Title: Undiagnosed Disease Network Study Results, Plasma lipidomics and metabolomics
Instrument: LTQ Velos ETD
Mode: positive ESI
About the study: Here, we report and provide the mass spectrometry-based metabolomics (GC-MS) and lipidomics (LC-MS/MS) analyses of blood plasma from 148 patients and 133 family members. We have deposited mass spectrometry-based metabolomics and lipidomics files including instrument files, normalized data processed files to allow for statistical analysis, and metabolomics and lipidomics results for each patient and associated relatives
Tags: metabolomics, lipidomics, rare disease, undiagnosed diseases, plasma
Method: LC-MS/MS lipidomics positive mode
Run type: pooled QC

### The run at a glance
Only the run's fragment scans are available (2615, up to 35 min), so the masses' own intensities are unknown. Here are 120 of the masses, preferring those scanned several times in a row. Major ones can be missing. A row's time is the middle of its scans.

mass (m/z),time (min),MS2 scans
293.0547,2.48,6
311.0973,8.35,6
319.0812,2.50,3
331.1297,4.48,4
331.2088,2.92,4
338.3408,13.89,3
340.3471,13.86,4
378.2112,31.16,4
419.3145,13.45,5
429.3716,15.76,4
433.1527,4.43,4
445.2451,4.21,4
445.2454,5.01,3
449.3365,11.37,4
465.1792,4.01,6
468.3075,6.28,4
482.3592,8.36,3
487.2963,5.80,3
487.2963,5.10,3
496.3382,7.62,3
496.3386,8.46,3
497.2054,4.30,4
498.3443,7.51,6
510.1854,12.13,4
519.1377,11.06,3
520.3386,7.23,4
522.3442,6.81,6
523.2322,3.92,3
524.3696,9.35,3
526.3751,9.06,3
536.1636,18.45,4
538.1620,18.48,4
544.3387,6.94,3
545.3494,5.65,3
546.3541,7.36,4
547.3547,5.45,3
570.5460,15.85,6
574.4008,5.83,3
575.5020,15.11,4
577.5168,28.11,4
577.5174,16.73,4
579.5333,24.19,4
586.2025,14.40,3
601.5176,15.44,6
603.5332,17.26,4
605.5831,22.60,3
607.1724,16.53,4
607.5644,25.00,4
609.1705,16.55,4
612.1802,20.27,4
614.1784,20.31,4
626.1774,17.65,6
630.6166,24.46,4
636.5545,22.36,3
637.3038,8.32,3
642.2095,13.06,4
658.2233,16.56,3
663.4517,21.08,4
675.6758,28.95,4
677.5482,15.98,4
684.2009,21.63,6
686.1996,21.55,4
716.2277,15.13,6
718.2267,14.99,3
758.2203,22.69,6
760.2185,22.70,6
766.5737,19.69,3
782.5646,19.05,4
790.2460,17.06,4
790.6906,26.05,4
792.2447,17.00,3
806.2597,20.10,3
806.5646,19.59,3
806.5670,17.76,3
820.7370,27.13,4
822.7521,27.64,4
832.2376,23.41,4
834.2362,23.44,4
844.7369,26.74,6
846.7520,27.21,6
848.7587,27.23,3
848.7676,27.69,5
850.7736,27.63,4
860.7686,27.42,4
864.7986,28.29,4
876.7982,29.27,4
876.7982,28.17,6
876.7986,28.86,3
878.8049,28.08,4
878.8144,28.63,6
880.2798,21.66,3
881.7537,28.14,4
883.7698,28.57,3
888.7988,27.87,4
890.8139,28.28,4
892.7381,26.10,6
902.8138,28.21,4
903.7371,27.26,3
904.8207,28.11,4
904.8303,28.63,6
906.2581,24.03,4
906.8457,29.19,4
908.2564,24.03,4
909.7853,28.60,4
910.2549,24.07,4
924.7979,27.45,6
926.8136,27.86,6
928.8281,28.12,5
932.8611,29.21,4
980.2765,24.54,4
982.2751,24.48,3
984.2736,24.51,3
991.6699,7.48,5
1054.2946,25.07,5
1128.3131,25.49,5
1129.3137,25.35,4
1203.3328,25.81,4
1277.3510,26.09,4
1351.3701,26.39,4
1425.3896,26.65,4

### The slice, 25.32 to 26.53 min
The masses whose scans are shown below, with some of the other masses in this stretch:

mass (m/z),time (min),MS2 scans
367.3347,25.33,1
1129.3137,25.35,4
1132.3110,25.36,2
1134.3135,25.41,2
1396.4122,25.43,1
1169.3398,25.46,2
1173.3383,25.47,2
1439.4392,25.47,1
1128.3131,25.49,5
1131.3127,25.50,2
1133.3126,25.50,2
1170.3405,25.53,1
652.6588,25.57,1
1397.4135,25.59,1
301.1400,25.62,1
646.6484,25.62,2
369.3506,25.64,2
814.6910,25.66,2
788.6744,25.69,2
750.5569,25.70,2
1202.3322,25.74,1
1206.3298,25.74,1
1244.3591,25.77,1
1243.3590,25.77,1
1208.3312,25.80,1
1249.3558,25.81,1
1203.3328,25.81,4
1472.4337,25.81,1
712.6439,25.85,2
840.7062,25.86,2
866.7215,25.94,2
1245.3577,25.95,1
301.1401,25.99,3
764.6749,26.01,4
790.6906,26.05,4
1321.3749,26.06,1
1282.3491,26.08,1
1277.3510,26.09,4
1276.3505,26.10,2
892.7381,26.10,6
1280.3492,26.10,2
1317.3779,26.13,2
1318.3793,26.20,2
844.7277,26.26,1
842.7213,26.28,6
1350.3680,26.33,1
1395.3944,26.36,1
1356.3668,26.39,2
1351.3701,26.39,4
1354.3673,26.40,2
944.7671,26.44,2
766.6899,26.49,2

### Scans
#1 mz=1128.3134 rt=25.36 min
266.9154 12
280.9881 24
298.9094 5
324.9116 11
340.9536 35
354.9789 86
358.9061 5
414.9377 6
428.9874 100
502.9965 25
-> Likely siloxane background ion. This scan alone may not settle the call.

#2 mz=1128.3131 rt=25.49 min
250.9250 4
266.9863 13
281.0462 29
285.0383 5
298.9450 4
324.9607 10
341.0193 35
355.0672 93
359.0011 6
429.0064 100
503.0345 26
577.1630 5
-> Likely siloxane background ion. This scan alone may not settle the call.

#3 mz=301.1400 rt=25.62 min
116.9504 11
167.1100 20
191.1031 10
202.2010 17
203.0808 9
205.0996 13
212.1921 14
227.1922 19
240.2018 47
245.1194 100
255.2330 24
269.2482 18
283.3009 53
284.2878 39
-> Ion formula probably C16H22NaO4+. This scan alone may not settle the call.

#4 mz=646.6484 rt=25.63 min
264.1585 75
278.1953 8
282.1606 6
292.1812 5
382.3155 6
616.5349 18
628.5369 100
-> Composition C43H84NO2+; not identified further. This scan alone may not settle the call. Much of the strong signal is not assigned to this ion.

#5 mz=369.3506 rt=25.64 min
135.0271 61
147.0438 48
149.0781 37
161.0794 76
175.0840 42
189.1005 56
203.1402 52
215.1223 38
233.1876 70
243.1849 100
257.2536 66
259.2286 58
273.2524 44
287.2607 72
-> Composition C27H45+; not identified further. This scan alone may not settle the call. Much of the strong signal is not assigned to this ion.

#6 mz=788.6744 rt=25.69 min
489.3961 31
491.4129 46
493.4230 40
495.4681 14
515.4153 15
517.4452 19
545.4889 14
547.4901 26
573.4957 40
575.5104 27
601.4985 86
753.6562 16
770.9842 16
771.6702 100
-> Ion formula probably C49H90NO6+.

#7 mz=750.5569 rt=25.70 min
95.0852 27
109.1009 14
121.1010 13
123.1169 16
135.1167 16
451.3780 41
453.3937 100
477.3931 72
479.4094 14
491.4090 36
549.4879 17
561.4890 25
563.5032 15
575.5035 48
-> Small ions: 135.1167 C10H15+, 123.1169 C9H15+, 121.1010 C9H13+, 109.1009 C8H13+, 95.0852 C7H11+. No confident formula. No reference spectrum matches.

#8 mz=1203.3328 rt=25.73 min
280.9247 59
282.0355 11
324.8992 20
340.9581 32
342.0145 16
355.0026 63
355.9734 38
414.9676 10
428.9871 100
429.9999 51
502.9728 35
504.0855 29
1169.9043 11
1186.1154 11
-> Likely siloxane background ion. This scan alone may not settle the call.

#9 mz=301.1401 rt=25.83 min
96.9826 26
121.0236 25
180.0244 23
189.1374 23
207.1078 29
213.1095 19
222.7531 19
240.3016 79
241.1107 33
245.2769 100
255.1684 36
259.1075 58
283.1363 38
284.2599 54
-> Ion formula probably C16H22NaO4+. This scan alone may not settle the call.

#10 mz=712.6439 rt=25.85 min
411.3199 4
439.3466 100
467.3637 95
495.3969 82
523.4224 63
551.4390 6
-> Ion formula probably C43H86NO6+. This scan alone may not settle the call. Much of the strong signal is not assigned to this ion.

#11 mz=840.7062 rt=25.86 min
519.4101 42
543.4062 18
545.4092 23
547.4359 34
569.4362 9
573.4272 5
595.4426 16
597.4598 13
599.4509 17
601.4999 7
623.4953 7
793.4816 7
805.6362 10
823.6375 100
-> Ion formula probably C53H94NO6+. Much of the strong signal is not assigned to this ion.

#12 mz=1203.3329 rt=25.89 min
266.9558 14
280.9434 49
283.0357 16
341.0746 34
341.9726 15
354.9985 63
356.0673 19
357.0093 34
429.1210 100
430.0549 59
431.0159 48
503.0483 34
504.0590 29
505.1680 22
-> Likely siloxane background ion. This scan alone may not settle the call.

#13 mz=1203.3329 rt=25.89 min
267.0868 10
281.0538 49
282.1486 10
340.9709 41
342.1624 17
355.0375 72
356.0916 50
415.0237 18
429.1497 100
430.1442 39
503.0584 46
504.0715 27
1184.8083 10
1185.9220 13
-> Likely siloxane background ion. This scan alone may not settle the call.

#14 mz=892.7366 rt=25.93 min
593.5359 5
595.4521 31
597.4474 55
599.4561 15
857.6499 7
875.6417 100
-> Ion formula probably C57H98NO6+. Much of the strong signal is not assigned to this ion.

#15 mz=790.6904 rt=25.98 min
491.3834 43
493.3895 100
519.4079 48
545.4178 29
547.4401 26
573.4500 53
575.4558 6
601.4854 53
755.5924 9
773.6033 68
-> Ion formula probably C49H92NO6+. This scan alone may not settle the call. Much of the strong signal is not assigned to this ion.

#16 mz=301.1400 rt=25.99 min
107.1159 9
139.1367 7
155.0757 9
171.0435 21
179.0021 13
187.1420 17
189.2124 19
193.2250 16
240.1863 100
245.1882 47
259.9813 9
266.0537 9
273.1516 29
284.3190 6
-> Ion formula probably C16H22NaO4+. This scan alone may not settle the call.

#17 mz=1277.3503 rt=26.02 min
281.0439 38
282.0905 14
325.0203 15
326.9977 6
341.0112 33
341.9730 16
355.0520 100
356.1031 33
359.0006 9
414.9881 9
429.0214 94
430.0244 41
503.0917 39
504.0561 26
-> Likely siloxane background ion. This scan alone may not settle the call.

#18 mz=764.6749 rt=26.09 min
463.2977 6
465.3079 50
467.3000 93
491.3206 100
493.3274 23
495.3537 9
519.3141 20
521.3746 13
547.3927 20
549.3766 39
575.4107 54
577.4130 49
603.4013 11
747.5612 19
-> Ion formula probably C47H90NO6+. This scan alone may not settle the call. Much of the strong signal is not assigned to this ion.

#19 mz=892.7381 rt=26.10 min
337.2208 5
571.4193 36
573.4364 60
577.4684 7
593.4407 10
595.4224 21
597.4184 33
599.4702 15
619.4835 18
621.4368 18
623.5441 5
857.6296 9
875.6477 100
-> Ion formula probably C57H98NO6+.

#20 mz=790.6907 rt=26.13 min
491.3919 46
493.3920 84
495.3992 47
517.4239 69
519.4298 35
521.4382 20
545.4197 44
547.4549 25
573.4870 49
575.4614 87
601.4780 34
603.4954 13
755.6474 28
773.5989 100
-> Ion formula probably C49H92NO6+.

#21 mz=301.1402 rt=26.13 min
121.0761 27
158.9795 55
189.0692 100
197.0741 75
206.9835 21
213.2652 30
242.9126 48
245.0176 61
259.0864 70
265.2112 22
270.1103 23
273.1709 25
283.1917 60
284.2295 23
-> Ion formula probably C16H22NaO4+.

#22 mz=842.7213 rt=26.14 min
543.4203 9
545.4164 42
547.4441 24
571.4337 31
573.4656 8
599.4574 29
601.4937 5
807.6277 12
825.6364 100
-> Ion formula probably C53H96NO6+. Much of the strong signal is not assigned to this ion.

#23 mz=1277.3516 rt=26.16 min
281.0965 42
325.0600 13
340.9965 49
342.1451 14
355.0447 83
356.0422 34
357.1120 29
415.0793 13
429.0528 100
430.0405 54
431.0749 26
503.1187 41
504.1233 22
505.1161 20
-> Likely siloxane background ion. This scan alone may not settle the call.

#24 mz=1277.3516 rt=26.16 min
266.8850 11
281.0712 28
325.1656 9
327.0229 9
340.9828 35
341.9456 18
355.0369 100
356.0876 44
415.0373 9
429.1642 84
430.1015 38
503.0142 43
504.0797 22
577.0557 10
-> Likely siloxane background ion. This scan alone may not settle the call.

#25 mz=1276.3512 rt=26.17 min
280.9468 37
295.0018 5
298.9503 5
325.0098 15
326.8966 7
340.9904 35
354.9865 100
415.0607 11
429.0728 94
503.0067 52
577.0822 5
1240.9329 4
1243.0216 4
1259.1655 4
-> Likely siloxane background ion. This scan alone may not settle the call.

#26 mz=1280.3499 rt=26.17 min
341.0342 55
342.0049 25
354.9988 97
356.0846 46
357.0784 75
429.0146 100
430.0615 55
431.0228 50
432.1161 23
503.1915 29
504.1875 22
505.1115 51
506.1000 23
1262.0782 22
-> Likely siloxane background ion. This scan alone may not settle the call.

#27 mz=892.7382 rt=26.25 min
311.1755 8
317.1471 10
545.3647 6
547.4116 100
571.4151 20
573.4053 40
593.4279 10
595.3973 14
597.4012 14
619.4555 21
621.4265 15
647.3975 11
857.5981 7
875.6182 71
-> Ion formula probably C57H98NO6+. This scan alone may not settle the call.

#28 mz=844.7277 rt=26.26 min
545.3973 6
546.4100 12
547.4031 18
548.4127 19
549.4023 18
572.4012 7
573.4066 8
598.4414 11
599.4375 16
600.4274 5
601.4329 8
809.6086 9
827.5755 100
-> Composition C53H96NO6+; not identified further. The selected precursor is its M+2 isotope peak.

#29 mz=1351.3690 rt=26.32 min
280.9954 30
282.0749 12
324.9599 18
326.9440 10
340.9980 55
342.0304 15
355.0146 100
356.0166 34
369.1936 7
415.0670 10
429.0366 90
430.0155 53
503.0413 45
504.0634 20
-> Likely siloxane background ion. This scan alone may not settle the call.

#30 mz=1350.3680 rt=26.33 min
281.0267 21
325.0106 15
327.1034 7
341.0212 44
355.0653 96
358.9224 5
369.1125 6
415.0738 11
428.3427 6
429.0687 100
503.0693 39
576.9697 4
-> Likely siloxane background ion. This scan alone may not settle the call.

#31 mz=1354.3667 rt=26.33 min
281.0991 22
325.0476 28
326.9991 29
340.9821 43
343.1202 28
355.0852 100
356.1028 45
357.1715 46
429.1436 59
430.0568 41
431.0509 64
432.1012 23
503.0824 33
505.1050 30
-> Likely siloxane background ion. This scan alone may not settle the call.

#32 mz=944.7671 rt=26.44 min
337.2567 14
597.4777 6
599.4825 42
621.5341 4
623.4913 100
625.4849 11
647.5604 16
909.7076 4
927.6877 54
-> Ion formula probably C61H102NO6+.

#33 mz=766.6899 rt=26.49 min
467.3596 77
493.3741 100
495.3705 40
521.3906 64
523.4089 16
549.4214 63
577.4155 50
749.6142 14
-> Ion formula probably C47H92NO6+. This scan alone may not settle the call. Much of the strong signal is not assigned to this ion.

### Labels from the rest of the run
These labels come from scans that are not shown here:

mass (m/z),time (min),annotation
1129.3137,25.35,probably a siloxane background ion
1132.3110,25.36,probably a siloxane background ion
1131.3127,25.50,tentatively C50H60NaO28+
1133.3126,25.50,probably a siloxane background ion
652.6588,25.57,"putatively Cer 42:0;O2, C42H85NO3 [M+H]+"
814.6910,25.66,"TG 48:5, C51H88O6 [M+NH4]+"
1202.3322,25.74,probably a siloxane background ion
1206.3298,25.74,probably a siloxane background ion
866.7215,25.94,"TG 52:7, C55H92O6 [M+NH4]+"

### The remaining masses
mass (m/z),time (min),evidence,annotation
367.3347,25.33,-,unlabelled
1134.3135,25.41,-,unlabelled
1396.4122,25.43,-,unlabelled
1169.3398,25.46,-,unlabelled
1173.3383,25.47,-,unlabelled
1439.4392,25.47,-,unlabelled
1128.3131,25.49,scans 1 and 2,probably a siloxane background ion
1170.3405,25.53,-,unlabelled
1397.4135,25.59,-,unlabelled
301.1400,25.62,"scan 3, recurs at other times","tentatively C16H22NaO4+ (perhaps background, or a peak's tail)"
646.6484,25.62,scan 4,probably C43H84NO2+ (the spectrum may be mixed)
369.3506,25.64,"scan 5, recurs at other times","probably C27H45+ (the spectrum may be mixed) (perhaps background, or a peak's tail)"
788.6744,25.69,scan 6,tentatively C49H90NO6+
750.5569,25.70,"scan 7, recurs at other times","unlabelled (perhaps background, or a peak's tail)"
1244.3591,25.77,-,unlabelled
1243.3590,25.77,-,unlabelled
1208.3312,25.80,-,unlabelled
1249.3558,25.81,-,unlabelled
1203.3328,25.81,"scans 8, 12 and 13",probably a siloxane background ion
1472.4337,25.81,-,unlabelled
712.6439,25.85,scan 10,tentatively C43H86NO6+ (the spectrum may be mixed)
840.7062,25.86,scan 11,tentatively C53H94NO6+ (the spectrum may be mixed)
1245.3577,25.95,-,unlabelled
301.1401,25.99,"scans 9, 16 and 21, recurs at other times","tentatively C16H22NaO4+ (perhaps background, or a peak's tail)"
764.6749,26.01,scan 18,tentatively C47H90NO6+ (the spectrum may be mixed)
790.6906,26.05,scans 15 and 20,tentatively C49H92NO6+ (the spectrum may be mixed)
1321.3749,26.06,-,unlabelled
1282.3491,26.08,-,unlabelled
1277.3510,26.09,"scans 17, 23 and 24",probably a siloxane background ion
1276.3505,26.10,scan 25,probably a siloxane background ion
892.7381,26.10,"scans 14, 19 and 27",tentatively C57H98NO6+ (the spectrum may be mixed)
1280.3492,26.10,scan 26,probably a siloxane background ion
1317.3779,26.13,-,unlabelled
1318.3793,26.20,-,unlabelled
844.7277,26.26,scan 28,perhaps an isotope peak of C53H96NO6+
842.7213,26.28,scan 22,tentatively C53H96NO6+ (the spectrum may be mixed)
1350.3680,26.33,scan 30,probably a siloxane background ion
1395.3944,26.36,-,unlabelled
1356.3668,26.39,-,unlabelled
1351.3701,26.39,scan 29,probably a siloxane background ion
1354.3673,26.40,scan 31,probably a siloxane background ion
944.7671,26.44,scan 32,tentatively C61H102NO6+
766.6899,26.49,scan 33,tentatively C47H92NO6+ (the spectrum may be mixed)